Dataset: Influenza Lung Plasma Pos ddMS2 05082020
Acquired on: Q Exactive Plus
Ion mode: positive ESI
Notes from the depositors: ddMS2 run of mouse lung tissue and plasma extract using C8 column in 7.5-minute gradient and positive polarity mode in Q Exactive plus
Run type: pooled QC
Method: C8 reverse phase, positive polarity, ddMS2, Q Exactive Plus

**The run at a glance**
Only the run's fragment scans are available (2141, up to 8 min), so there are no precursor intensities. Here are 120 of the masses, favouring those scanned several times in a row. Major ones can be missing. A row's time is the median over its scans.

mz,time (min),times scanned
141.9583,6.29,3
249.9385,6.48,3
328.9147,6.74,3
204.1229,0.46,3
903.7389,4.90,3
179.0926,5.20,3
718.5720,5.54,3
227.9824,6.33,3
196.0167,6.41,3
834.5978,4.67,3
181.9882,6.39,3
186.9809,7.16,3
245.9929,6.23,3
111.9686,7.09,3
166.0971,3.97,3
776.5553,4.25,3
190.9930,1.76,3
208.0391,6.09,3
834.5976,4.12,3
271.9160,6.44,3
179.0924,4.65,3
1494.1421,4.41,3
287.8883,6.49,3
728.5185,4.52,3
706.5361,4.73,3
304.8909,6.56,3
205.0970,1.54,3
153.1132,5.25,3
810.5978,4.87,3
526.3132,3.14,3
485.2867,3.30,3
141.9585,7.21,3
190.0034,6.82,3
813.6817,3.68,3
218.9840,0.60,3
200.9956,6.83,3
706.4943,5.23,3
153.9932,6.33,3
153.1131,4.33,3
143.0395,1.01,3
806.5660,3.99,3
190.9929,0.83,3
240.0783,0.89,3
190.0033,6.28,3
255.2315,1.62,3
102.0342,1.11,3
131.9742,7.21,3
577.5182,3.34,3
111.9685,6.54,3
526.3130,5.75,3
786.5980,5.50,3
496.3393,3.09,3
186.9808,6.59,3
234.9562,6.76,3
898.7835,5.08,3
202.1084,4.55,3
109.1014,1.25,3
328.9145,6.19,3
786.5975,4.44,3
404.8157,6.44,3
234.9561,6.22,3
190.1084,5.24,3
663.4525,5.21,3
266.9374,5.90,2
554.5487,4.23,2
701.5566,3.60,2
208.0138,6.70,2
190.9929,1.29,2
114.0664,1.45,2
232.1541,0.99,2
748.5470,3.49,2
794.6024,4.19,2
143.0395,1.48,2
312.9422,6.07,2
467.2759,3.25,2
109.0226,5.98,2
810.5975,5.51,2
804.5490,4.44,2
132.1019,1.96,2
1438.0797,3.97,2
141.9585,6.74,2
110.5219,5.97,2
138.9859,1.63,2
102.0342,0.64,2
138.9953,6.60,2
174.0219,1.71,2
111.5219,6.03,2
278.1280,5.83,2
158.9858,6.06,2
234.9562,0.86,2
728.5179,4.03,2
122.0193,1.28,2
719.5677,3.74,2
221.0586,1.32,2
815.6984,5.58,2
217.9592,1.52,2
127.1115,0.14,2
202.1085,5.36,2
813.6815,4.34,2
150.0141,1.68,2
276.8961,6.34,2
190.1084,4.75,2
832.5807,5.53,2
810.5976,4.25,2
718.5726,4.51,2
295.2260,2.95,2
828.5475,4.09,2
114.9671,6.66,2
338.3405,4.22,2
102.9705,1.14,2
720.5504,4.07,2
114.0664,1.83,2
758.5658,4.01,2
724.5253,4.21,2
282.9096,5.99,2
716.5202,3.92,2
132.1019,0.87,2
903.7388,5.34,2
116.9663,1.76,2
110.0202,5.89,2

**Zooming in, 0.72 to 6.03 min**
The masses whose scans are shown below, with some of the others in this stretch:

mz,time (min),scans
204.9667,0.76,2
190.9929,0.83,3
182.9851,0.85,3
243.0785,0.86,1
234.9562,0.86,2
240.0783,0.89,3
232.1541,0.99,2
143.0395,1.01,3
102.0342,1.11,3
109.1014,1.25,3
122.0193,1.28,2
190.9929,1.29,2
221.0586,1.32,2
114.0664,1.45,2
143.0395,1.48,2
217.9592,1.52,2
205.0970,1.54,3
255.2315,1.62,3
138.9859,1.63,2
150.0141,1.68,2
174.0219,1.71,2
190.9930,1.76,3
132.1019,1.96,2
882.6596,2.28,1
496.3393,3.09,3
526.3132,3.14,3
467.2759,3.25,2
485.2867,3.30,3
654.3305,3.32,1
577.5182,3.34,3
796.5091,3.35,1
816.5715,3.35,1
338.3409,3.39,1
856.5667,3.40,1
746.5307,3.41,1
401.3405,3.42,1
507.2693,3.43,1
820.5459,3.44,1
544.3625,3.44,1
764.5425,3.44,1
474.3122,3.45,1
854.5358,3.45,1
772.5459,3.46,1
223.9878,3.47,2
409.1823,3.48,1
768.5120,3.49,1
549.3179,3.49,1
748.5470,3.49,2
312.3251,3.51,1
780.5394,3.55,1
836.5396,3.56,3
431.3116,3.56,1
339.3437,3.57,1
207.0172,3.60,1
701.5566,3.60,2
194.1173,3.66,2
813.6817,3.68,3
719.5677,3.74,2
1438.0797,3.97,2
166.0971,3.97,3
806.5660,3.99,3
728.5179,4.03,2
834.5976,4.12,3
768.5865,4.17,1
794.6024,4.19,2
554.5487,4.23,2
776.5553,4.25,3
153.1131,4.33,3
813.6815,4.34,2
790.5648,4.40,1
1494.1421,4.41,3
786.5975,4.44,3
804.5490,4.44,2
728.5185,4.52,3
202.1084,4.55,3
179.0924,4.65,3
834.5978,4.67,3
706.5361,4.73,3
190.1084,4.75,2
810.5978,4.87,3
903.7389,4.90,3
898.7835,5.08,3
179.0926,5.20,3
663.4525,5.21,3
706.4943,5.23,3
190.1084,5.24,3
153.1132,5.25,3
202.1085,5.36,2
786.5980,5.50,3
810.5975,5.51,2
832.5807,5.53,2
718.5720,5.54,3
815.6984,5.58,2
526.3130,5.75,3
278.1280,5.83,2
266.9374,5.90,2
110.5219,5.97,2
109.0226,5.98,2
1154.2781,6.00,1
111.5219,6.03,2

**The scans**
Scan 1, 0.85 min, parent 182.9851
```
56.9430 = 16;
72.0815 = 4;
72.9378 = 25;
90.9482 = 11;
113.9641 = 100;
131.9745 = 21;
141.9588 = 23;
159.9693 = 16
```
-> Likely inorganic or metal-containing ion.

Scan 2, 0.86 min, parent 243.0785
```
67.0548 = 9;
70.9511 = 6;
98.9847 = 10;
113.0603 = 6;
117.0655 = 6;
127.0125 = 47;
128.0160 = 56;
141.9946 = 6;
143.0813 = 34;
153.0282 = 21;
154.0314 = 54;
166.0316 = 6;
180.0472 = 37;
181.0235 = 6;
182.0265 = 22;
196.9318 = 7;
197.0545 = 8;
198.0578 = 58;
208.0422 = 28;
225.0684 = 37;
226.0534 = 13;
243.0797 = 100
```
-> Reads as iron adduct ion (FeC9H19N2O2+).

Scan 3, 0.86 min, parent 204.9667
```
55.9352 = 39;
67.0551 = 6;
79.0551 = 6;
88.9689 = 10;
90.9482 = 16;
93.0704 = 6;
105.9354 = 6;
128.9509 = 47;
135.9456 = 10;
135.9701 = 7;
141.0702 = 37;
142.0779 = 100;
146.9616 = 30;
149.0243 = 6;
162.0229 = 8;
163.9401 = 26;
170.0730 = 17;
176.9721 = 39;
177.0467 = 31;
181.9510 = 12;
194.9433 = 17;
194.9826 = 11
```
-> Reads as iron adduct ion (FeC4H7NO5+).

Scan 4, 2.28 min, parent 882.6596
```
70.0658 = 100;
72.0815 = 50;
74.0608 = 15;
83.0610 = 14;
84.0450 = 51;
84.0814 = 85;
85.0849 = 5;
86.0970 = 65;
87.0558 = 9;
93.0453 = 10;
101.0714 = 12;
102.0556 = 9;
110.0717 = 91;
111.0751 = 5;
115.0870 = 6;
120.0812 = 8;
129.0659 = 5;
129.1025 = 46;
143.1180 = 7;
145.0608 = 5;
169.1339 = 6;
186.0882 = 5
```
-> Small ions: 129.1025 C6H13N2O+, 129.0659 C5H9N2O2+, 120.0812 C8H10N+, 115.0870 C5H11N2O+, 110.0717 C5H8N3+, 102.0556 C4H8NO2+, 101.0714 C4H9N2O+, 93.0453 C5H5N2+, 87.0558 C3H7N2O+, 86.0970 C5H12N+, 84.0814 C5H10N+, 84.0450 C4H6NO+, 83.0610 C4H7N2+, 74.0608 C3H8NO+, 72.0815 C4H10N+, 70.0658 C4H8N+. Possible markers: 110.0717 (histidine immonium), 86.0970 (leucine or isoleucine immonium), 84.0814 (lysine or pipecolate immonium).

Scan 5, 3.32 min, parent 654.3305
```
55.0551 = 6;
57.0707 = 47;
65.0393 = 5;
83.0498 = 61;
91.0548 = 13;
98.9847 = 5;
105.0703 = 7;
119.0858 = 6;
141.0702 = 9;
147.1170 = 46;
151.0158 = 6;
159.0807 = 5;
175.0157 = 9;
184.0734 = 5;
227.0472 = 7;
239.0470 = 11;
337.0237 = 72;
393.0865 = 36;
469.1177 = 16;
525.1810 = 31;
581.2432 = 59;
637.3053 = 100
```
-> Tentatively CC(C)(C)c1ccc(OP2(=O)OCC3(CO2)COP(=O)(Oc2ccc(C(C)(C)C)cc2C(C)(C)C)OC3)c(C(C)(C)C)c1 (C33H50O8P2, [M+NH4]+).
Ranked candidates for C33H50O8P2 [M+NH4]+:
  CC(C)(C)c1ccc(OP2(=O)OCC3(CO2)COP(=O)(Oc2ccc(C(C)(C)C)cc2C(C)(C)C)OC3)c(C(C)(C)C)c1, p=0.51
  other, p=0.49
Annotated peaks:
  m/z 55.0551 C4H7+
  m/z 57.0707 C4H9+
  m/z 65.0393 C5H5+
  m/z 83.0498 C5H7O+
  m/z 91.0548 C7H7+
  m/z 98.9847 H4O4P+
  m/z 105.0703 C8H9+
  m/z 119.0858 C9H11+
  m/z 141.0702 C11H9+
  m/z 147.1170 C11H15+
  m/z 151.0158 C4H8O4P+
  m/z 159.0807 C11H11O+
  m/z 175.0157 C6H8O4P+
  m/z 184.0734 C5H15NO4P+
  m/z 227.0472 C10H12O4P+
  m/z 239.0470 C11H12O4P+
  m/z 337.0237 C11H15O8P2+
  m/z 393.0865 C15H23O8P2+
  m/z 469.1177 C21H27O8P2+
  m/z 525.1810 C25H35O8P2+
  m/z 581.2432 C29H43O8P2+ (loss of C4H11N)
  m/z 637.3053 C33H51O8P2+ (loss of NH3)

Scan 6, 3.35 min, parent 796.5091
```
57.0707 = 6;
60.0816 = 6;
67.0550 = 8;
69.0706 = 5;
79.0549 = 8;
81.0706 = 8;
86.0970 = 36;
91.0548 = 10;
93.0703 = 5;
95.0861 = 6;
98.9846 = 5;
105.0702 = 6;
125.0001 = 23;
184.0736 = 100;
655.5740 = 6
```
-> Small ions: 105.0702 C8H9+, 95.0861 C7H11+, 93.0703 C7H9+, 91.0548 C7H7+, 86.0970 C5H12N+, 81.0706 C6H9+, 79.0549 C6H7+, 67.0550 C5H7+, 60.0816 C3H10N+, 57.0707 C4H9+.

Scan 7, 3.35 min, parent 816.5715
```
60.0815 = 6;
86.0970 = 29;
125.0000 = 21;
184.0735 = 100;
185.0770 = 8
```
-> Tentative composition C44H83NO10P+.
Annotated peaks:
  m/z 60.0815 C3H10N+
  m/z 86.0970 C5H12N+
  m/z 125.0000 C2H6O4P+
  m/z 184.0735 C5H15NO4P+

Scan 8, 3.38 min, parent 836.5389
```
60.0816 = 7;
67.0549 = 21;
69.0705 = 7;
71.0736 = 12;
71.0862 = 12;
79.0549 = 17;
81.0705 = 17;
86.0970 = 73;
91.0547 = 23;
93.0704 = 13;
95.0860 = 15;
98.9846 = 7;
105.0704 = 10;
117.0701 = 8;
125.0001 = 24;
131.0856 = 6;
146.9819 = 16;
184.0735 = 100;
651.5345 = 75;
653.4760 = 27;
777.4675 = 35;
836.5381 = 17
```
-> Likely the lipid PS 40:6 (C46H78NO10P, [M+H]+). This scan alone may not settle the call.
Annotated peaks:
  m/z 60.0816 C3H10N+
  m/z 67.0549 C5H7+
  m/z 69.0705 C5H9+
  m/z 71.0862 C5H11+
  m/z 79.0549 C6H7+
  m/z 81.0705 C6H9+
  m/z 86.0970 C5H12N+
  m/z 91.0547 C7H7+
  m/z 93.0704 C7H9+
  m/z 95.0860 C7H11+
  m/z 98.9846 H4O4P+
  m/z 105.0704 C8H9+
  m/z 117.0701 C9H9+
  m/z 125.0001 C2H6O4P+
  m/z 131.0856 C10H11+
  m/z 184.0735 C5H15NO4P+
  m/z 653.4760 C34H70O9P+
  m/z 836.5381 C46H79NO10P+ precursor

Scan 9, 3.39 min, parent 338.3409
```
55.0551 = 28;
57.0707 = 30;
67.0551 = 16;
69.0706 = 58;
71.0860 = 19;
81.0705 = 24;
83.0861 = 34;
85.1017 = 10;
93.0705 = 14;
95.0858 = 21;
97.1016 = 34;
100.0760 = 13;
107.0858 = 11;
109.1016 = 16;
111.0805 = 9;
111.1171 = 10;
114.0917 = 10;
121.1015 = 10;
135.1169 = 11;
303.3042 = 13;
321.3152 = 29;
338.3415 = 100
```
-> C22H44NO+; most likely C22H43NO as [M+H]+. No structure assigned.
Annotated peaks:
  m/z 55.0551 C4H7+
  m/z 57.0707 C4H9+
  m/z 67.0551 C5H7+
  m/z 69.0706 C5H9+
  m/z 71.0860 C5H11+
  m/z 81.0705 C6H9+
  m/z 83.0861 C6H11+
  m/z 85.1017 C6H13+
  m/z 93.0705 C7H9+
  m/z 95.0858 C7H11+
  m/z 97.1016 C7H13+
  m/z 100.0760 C5H10NO+
  m/z 107.0858 C8H11+
  m/z 109.1016 C8H13+
  m/z 111.0805 C7H11O+
  m/z 111.1171 C8H15+
  m/z 114.0917 C6H12NO+
  m/z 121.1015 C9H13+
  m/z 135.1169 C10H15+
  m/z 321.3152 C22H41O+ (loss of NH3)
  m/z 338.3415 C22H44NO+ precursor

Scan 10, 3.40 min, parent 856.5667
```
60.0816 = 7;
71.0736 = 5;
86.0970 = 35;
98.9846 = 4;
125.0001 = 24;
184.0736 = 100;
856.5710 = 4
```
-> Small ions: 86.0970 C5H12N+, 60.0816 C3H10N+.

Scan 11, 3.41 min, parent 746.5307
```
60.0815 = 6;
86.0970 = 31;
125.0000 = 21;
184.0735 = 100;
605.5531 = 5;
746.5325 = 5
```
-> Lipid PC 32:2;O (C40H76NO9P, [M+H]+); chains and positions are not fixed.
Annotated peaks:
  m/z 60.0815 C3H10N+
  m/z 86.0970 C5H12N+
  m/z 125.0000 C2H6O4P+
  m/z 184.0735 C5H15NO4P+
  m/z 605.5531 C39H73O4+
  m/z 746.5325 C40H77NO9P+ precursor

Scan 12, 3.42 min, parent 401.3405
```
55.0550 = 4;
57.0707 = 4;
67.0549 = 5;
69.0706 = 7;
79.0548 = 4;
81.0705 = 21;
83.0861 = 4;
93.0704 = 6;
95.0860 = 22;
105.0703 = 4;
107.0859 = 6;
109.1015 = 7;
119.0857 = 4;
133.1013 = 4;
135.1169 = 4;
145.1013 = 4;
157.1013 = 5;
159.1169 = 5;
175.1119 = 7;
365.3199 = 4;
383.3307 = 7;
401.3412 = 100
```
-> Tentatively 7-Oxocholesterol, CC(C)CCCC(C)C1CCC2C3C(=O)C=C4CC(O)CCC4(C)C3CCC12C or a related isomer (C27H44O2, [M+H]+).
Annotated peaks:
  m/z 55.0550 C4H7+
  m/z 57.0707 C4H9+
  m/z 67.0549 C5H7+
  m/z 69.0706 C5H9+
  m/z 79.0548 C6H7+
  m/z 81.0705 C6H9+
  m/z 83.0861 C6H11+
  m/z 93.0704 C7H9+
  m/z 95.0860 C7H11+
  m/z 105.0703 C8H9+
  m/z 107.0859 C8H11+
  m/z 109.1015 C8H13+
  m/z 119.0857 C9H11+
  m/z 133.1013 C10H13+
  m/z 135.1169 C10H15+
  m/z 145.1013 C11H13+
  m/z 157.1013 C12H13+
  m/z 159.1169 C12H15+
  m/z 175.1119 C12H15O+
  m/z 383.3307 C27H43O+ (loss of H2O)
  m/z 401.3412 C27H45O2+ precursor

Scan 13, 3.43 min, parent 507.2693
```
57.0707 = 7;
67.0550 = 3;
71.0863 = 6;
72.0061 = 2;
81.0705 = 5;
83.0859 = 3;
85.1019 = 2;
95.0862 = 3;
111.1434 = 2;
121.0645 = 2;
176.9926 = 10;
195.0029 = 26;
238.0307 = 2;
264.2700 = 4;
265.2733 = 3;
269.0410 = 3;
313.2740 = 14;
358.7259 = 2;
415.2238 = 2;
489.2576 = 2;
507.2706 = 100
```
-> Likely the lipid LPG 16:0 (C22H45O9P, [M+Na]+).
Annotated peaks:
  m/z 57.0707 C4H9+
  m/z 67.0550 C5H7+
  m/z 71.0863 C5H11+
  m/z 81.0705 C6H9+
  m/z 83.0859 C6H11+
  m/z 85.1019 C6H13+
  m/z 95.0862 C7H11+
  m/z 121.0645 C8H9O+
  m/z 176.9926 C3H7NaO5P+
  m/z 195.0029 C3H9NaO6P+
  m/z 269.0410 C6H15NaO8P+
  m/z 313.2740 C19H37O3+
  m/z 415.2238 C19H37NaO6P+ (loss of C3H8O3)
  m/z 507.2706 C22H45NaO9P+ precursor

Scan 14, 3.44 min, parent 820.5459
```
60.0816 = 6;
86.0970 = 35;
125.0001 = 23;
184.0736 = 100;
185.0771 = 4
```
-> Small ions: 86.0970 C5H12N+, 60.0816 C3H10N+.

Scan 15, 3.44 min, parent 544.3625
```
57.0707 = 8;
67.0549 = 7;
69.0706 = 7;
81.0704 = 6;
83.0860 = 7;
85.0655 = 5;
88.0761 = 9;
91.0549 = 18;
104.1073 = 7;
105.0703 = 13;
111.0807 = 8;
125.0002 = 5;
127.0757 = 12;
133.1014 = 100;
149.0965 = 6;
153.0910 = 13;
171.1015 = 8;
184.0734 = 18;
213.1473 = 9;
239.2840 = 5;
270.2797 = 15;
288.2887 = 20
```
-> C32H50NO6+; most likely C32H46O6 as [M+NH4]+. No structure assigned.
Annotated peaks:
  m/z 57.0707 C4H9+
  m/z 67.0549 C5H7+
  m/z 69.0706 C5H9+
  m/z 81.0704 C6H9+
  m/z 83.0860 C6H11+
  m/z 85.0655 C5H9O+
  m/z 91.0549 C7H7+
  m/z 105.0703 C8H9+
  m/z 111.0807 C7H11O+
  m/z 127.0757 C7H11O2+
  m/z 133.1014 C10H13+
  m/z 149.0965 C10H13O+
  m/z 153.0910 C9H13O2+
  m/z 171.1015 C9H15O3+
  m/z 270.2797 C17H36NO+

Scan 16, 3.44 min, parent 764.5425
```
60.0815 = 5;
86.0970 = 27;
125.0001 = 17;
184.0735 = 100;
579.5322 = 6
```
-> Tentative composition C40H79NO10P+. Likely class: Glycerophospholipids.
Annotated peaks:
  m/z 60.0815 C3H10N+
  m/z 86.0970 C5H12N+
  m/z 125.0001 C2H6O4P+
  m/z 184.0735 C5H15NO4P+

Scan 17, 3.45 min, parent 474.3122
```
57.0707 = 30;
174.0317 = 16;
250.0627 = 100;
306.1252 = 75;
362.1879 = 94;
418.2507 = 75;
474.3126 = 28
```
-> Tentative composition C28H45NO3P+.
Ranked candidates for C28H44NO3P [M+H]+:
  CC(C)(C)c1ccc(OP(N)(=O)Oc2ccc(C(C)(C)C)cc2C(C)(C)C)c(C(C)(C)C)c1 (in silico), p=0.18
  other, p=0.82
Annotated peaks:
  m/z 57.0707 C4H9+
  m/z 174.0317 C6H9NO3P+
  m/z 250.0627 C12H13NO3P+
  m/z 362.1879 C20H29NO3P+
  m/z 418.2507 C24H37NO3P+ (loss of C4H8)
  m/z 474.3126 C28H45NO3P+ precursor

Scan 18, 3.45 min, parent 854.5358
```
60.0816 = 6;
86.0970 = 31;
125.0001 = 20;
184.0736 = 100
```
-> Small ions: 86.0970 C5H12N+, 60.0816 C3H10N+.

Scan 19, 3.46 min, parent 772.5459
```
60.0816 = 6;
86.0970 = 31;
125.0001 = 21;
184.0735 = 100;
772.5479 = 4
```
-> Likely the lipid PC 34:3;O (C42H78NO9P, [M+H]+).
Annotated peaks:
  m/z 60.0816 C3H10N+
  m/z 86.0970 C5H12N+
  m/z 125.0001 C2H6O4P+
  m/z 184.0735 C5H15NO4P+
  m/z 772.5479 C42H79NO9P+ precursor

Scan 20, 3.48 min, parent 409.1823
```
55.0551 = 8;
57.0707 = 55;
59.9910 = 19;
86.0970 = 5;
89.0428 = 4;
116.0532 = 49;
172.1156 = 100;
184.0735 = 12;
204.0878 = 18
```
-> Small ions: 86.0970 C5H12N+, 57.0707 C4H9+, 55.0551 C4H7+.

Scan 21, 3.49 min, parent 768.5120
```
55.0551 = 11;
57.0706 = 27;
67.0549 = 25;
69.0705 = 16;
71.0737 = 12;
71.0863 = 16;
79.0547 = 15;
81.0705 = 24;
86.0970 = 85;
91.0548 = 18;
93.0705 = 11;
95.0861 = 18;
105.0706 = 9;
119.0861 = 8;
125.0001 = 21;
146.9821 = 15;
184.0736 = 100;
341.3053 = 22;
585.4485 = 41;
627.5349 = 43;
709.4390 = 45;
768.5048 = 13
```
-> Elutes with scan 11, and the two masses fit one molecule, C40H76NO9P, as [M+H]+ there and [M+Na]+ here. So this ion is probably C40H76NNaO9P+.
Annotated peaks:
  m/z 55.0551 C4H7+
  m/z 57.0706 C4H9+
  m/z 67.0549 C5H7+
  m/z 69.0705 C5H9+
  m/z 71.0863 C5H11+
  m/z 79.0547 C6H7+
  m/z 81.0705 C6H9+
  m/z 86.0970 C5H12N+
  m/z 91.0548 C7H7+
  m/z 93.0705 C7H9+
  m/z 95.0861 C7H11+
  m/z 105.0706 C8H9+
  m/z 119.0861 C9H11+
  m/z 146.9821 C2H5NaO4P+
  m/z 341.3053 C21H41O3+
  m/z 627.5349 C39H72NaO4+

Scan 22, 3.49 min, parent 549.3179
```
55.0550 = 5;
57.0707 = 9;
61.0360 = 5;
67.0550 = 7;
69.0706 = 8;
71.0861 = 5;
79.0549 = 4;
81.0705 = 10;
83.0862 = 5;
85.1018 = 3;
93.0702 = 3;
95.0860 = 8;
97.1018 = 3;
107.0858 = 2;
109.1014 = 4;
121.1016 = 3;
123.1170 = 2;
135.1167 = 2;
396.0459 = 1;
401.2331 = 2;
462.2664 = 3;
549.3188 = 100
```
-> Comes out with scan 15, and the two masses fit one molecule, C32H46O6, as [M+NH4]+ there and [M+Na]+ here. The ion is then C32H46NaO6+.
Annotated peaks:
  m/z 55.0550 C4H7+
  m/z 57.0707 C4H9+
  m/z 67.0550 C5H7+
  m/z 69.0706 C5H9+
  m/z 71.0861 C5H11+
  m/z 79.0549 C6H7+
  m/z 81.0705 C6H9+
  m/z 83.0862 C6H11+
  m/z 85.1018 C6H13+
  m/z 93.0702 C7H9+
  m/z 95.0860 C7H11+
  m/z 97.1018 C7H13+
  m/z 107.0858 C8H11+
  m/z 109.1014 C8H13+
  m/z 121.1016 C9H13+
  m/z 123.1170 C9H15+
  m/z 135.1167 C10H15+
  m/z 549.3188 C32H46NaO6+ precursor

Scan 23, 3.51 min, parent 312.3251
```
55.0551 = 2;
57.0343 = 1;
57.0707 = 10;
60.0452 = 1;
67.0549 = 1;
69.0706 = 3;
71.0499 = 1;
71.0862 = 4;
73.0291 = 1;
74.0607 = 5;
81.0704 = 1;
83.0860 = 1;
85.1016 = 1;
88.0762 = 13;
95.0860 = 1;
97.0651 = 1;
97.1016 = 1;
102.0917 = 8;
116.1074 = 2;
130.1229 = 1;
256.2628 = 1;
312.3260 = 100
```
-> Tentatively Icosanamide, CCCCCCCCCCCCCCCCCCCC(N)=O or a related isomer (C20H41NO, [M+H]+).
Ranked candidates for C20H41NO [M+H]+:
  Icosanamide, CCCCCCCCCCCCCCCCCCCC(N)=O, p=0.35
  other, p=0.65
Annotated peaks:
  m/z 55.0551 C4H7+
  m/z 57.0343 C3H5O+
  m/z 57.0707 C4H9+
  m/z 60.0452 C2H6NO+
  m/z 67.0549 C5H7+
  m/z 69.0706 C5H9+
  m/z 71.0499 C4H7O+
  m/z 71.0862 C5H11+
  m/z 74.0607 C3H8NO+
  m/z 81.0704 C6H9+
  m/z 83.0860 C6H11+
  m/z 85.1016 C6H13+
  m/z 88.0762 C4H10NO+
  m/z 95.0860 C7H11+
  m/z 97.0651 C6H9O+
  m/z 97.1016 C7H13+
  m/z 102.0917 C5H12NO+
  m/z 116.1074 C6H14NO+
  m/z 130.1229 C7H16NO+
  m/z 312.3260 C20H42NO+ precursor

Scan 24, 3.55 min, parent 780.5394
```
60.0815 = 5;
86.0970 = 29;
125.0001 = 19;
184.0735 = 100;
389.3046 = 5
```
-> Small ions: 86.0970 C5H12N+, 60.0815 C3H10N+.

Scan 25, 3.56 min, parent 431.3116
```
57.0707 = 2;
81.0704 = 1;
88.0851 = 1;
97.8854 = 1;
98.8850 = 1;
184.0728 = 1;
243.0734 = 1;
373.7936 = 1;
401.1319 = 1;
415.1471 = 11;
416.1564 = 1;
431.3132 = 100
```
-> Small ions: 81.0704 C6H9+, 57.0707 C4H9+.

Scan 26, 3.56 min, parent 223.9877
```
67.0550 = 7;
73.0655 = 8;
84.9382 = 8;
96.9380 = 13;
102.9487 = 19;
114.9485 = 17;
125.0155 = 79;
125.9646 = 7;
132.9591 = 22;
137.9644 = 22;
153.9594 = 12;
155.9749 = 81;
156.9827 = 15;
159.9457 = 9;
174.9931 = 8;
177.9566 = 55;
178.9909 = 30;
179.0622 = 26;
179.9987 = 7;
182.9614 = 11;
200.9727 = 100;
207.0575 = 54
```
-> Likely inorganic or metal-containing ion. This scan alone may not settle the call.

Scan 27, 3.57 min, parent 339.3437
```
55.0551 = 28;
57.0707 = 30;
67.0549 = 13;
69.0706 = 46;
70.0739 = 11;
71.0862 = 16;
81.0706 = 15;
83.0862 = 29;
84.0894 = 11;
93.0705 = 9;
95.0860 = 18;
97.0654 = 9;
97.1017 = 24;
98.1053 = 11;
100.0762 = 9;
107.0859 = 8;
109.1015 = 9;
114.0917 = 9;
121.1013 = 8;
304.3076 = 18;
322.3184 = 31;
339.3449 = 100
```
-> Lipid FA 22:1 amide (C22H43NO, [M+H]+); chains and positions are not fixed. The selected precursor is its M+1 isotope peak.

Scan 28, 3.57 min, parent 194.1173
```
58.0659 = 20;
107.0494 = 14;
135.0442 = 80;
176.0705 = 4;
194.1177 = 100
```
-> C11H16NO2+; most likely C11H16NO2 as [M]+. No structure assigned.
Ranked candidates for C11H16NO2 [M]+:
  (4-carboxyphenyl)methyl-trimethylazanium, C[N+](C)(C)Cc1ccc(C(=O)O)cc1, p=0.57
  (3-carboxyphenyl)methyl-trimethylazanium, C[N+](C)(C)Cc1cccc(C(=O)O)c1, p=0.06
  other, p=0.37
Annotated peaks:
  m/z 58.0659 C3H8N+
  m/z 107.0494 C7H7O+ (loss of C4H9NO)
  m/z 135.0442 C8H7O2+ (loss of C3H9N)
  m/z 194.1177 C11H16NO2+ precursor

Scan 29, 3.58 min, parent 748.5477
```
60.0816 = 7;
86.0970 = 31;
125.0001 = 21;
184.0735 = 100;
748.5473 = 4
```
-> Likely the lipid PC 32:1;O (C40H78NO9P, [M+H]+).
Annotated peaks:
  m/z 60.0816 C3H10N+
  m/z 86.0970 C5H12N+
  m/z 125.0001 C2H6O4P+
  m/z 184.0735 C5H15NO4P+
  m/z 748.5473 C40H79NO9P+ precursor

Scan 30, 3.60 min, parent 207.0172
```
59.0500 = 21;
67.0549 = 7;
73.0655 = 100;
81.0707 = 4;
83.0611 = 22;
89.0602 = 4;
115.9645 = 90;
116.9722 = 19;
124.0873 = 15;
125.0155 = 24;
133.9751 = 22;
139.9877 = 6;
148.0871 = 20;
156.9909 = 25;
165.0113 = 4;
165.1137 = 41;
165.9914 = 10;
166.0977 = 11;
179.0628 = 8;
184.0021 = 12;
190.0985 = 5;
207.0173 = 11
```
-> Small ions: 83.0611 C4H7N2+, 59.0500 C3H7O+.

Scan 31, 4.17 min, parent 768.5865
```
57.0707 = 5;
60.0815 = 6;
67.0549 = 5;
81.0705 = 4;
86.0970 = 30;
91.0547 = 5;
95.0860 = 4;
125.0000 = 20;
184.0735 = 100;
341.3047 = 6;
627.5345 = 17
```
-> Tentative composition C44H83NO7P+. Likely class: Glycerophospholipids.
Annotated peaks:
  m/z 57.0707 C4H9+
  m/z 60.0815 C3H10N+
  m/z 67.0549 C5H7+
  m/z 81.0705 C6H9+
  m/z 86.0970 C5H12N+
  m/z 91.0547 C7H7+
  m/z 95.0860 C7H11+
  m/z 125.0000 C2H6O4P+
  m/z 184.0735 C5H15NO4P+
  m/z 627.5345 C41H71O4+

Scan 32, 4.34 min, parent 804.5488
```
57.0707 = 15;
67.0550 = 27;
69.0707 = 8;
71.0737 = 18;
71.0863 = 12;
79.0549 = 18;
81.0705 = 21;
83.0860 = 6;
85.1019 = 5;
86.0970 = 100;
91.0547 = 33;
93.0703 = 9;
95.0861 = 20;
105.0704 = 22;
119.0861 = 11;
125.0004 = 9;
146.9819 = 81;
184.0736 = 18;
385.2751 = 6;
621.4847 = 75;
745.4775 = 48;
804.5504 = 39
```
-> Tentatively the lipid PC 36:4 (C44H80NO8P, [M+Na]+).
Annotated peaks:
  m/z 57.0707 C4H9+
  m/z 67.0550 C5H7+
  m/z 69.0707 C5H9+
  m/z 71.0863 C5H11+
  m/z 79.0549 C6H7+
  m/z 81.0705 C6H9+
  m/z 83.0860 C6H11+
  m/z 85.1019 C6H13+
  m/z 86.0970 C5H12N+
  m/z 91.0547 C7H7+
  m/z 93.0703 C7H9+
  m/z 95.0861 C7H11+
  m/z 105.0704 C8H9+
  m/z 119.0861 C9H11+
  m/z 146.9819 C2H5NaO4P+
  m/z 385.2751 C25H37O3+
  m/z 745.4775 C41H71NaO8P+ (loss of C3H9N)
  m/z 804.5504 C44H80NNaO8P+ precursor

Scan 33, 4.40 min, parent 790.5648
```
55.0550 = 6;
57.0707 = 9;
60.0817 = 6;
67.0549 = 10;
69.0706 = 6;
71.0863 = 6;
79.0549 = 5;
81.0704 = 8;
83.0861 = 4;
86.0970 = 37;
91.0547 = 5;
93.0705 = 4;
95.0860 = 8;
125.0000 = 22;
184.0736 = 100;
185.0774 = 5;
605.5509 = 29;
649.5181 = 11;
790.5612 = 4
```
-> Small ions: 95.0860 C7H11+, 86.0970 C5H12N+, 81.0704 C6H9+, 71.0863 C5H11+, 69.0706 C5H9+, 67.0549 C5H7+, 60.0817 C3H10N+, 57.0707 C4H9+, 55.0550 C4H7+.

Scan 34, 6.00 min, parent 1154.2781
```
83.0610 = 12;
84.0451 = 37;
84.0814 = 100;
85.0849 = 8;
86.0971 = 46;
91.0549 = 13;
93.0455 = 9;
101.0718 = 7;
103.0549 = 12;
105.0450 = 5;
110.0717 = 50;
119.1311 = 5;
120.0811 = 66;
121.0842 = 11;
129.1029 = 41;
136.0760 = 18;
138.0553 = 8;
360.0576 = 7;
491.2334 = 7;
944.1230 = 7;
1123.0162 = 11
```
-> Small ions: 138.0553 C7H8NO2+, 136.0760 C8H10NO+, 129.1029 C6H13N2O+, 120.0811 C8H10N+, 110.0717 C5H8N3+, 105.0450 C6H5N2+, 103.0549 C8H7+, 101.0718 C4H9N2O+, 93.0455 C5H5N2+, 91.0549 C7H7+, 86.0971 C5H12N+, 84.0814 C5H10N+, 84.0451 C4H6NO+, 83.0610 C4H7N2+. Possible markers: 136.0760 (tyrosine immonium), 120.0811 (phenylalanine immonium), 110.0717 (histidine immonium).

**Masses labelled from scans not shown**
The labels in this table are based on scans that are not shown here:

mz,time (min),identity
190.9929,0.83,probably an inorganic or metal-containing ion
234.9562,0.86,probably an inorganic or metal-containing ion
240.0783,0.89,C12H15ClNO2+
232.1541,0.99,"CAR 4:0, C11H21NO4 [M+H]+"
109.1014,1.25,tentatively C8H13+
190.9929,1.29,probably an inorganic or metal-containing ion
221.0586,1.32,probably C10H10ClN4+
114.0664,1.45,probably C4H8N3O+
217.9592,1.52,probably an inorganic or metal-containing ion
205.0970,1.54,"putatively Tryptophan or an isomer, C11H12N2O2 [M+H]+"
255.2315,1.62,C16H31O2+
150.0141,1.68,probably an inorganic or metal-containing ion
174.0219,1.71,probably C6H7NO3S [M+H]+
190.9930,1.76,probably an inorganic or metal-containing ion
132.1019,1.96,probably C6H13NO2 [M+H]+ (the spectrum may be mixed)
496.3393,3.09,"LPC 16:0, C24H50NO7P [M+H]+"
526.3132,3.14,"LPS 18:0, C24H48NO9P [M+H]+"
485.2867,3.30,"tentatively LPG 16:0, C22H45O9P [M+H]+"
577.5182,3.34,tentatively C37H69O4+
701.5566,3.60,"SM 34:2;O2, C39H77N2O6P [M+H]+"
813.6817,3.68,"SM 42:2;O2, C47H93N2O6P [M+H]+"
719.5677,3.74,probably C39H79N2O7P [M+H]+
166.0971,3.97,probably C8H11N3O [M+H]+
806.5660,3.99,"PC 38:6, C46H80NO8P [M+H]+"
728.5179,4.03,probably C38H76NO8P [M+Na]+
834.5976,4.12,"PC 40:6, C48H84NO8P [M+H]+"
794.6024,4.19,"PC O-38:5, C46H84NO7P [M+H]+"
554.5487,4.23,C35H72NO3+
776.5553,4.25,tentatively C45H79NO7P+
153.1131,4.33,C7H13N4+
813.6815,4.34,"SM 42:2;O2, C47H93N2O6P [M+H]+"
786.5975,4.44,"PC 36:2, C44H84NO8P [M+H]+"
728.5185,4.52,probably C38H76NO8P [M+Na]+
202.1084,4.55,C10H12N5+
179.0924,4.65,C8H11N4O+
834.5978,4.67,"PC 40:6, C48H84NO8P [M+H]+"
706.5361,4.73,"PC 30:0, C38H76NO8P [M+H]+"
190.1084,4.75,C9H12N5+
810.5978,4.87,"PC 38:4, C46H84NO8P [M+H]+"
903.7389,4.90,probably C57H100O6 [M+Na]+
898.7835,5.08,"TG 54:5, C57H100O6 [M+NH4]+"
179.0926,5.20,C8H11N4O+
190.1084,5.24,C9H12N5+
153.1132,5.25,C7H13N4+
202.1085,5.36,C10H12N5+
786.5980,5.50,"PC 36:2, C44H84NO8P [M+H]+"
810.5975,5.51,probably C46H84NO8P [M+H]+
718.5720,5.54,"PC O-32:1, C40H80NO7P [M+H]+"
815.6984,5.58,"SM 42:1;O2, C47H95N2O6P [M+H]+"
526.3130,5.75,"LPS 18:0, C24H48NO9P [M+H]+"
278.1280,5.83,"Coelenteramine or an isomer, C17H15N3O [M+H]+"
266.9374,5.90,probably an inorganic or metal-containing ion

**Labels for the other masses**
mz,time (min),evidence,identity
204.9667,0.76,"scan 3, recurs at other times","probably an iron adduct ion (perhaps background, or a peak's tail)"
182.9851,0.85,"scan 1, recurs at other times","probably an inorganic or metal-containing ion (perhaps background, or a peak's tail)"
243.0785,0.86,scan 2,probably an iron adduct ion
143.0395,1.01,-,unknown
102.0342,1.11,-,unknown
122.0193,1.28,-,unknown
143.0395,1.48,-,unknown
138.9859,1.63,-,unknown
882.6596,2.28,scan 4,unknown
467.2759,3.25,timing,probably [M+H-H2O]+ of the molecule that gives 485.2867 (tentatively LPG 16:0)
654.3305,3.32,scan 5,"tentatively CC(C)(C)c1ccc(OP2(=O)OCC3(CO2)COP(=O)(Oc2ccc(C(C)(C)C)cc2C(C)(C)C)OC3)c(C(C)(C)C)c1, C33H50O8P2 [M+NH4]+, usually a lab contaminant"
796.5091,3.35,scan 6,unknown
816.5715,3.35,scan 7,tentatively C44H83NO10P+
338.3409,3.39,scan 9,probably C22H43NO [M+H]+
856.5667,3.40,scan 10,unknown
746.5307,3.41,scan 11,"PC 32:2;O, C40H76NO9P [M+H]+"
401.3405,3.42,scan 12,"tentatively 7-Oxocholesterol or an isomer, C27H44O2 [M+H]+"
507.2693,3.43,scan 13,"likely LPG 16:0, C22H45O9P [M+Na]+"
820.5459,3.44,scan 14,unknown
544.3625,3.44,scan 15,probably C32H46O6 [M+NH4]+
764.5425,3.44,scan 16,tentatively C40H79NO10P+
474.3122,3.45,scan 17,tentatively C28H45NO3P+
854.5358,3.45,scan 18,unknown
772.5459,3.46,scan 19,"likely PC 34:3;O, C42H78NO9P [M+H]+"
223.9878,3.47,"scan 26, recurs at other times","probably an inorganic or metal-containing ion (perhaps background, or a peak's tail)"
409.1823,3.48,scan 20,unknown
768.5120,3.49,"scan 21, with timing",probably [M+Na]+ of the molecule that gives 746.5307 (PC 32:2;O)
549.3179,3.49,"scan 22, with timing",probably [M+Na]+ of the molecule that gives 544.3625 (C32H46O6)
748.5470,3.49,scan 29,"likely PC 32:1;O, C40H78NO9P [M+H]+"
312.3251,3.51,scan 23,"tentatively Icosanamide or an isomer, C20H41NO [M+H]+"
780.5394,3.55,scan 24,unknown
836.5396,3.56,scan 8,"likely PS 40:6, C46H78NO10P [M+H]+"
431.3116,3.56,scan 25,unknown
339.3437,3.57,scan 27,perhaps an isotope peak of C22H44NO+
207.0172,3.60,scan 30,unknown
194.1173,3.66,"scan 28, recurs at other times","probably C11H16NO2 [M]+ (perhaps background, or a peak's tail)"
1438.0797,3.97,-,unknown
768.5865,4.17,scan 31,tentatively C44H83NO7P+
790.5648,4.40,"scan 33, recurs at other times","unknown (perhaps background, or a peak's tail)"
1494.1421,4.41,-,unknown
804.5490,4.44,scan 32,"tentatively PC 36:4, C44H80NO8P [M+Na]+"
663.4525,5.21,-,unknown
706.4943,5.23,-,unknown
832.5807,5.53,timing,probably [M+Na]+ of the molecule that gives 810.5975 (C46H84NO8P)
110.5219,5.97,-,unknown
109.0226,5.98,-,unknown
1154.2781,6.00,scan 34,unknown
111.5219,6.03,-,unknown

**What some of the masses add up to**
- At 3.30 min, 2 masses probably come from one molecule, tentatively LPG 16:0 (C22H45O9P): 485.2867 [M+H]+ and 467.2759 [M+H-H2O]+.
- At 3.41 min, 2 masses probably come from one molecule, PC 32:2;O (C40H76NO9P): 746.5307 [M+H]+ and 768.5120 [M+Na]+.
- At 3.44 min, 2 masses probably come from one molecule, C32H46O6: 544.3625 [M+NH4]+ and 549.3179 [M+Na]+.
- At 5.51 min, 2 masses probably come from one molecule, C46H84NO8P: 810.5975 [M+H]+ and 832.5807 [M+Na]+.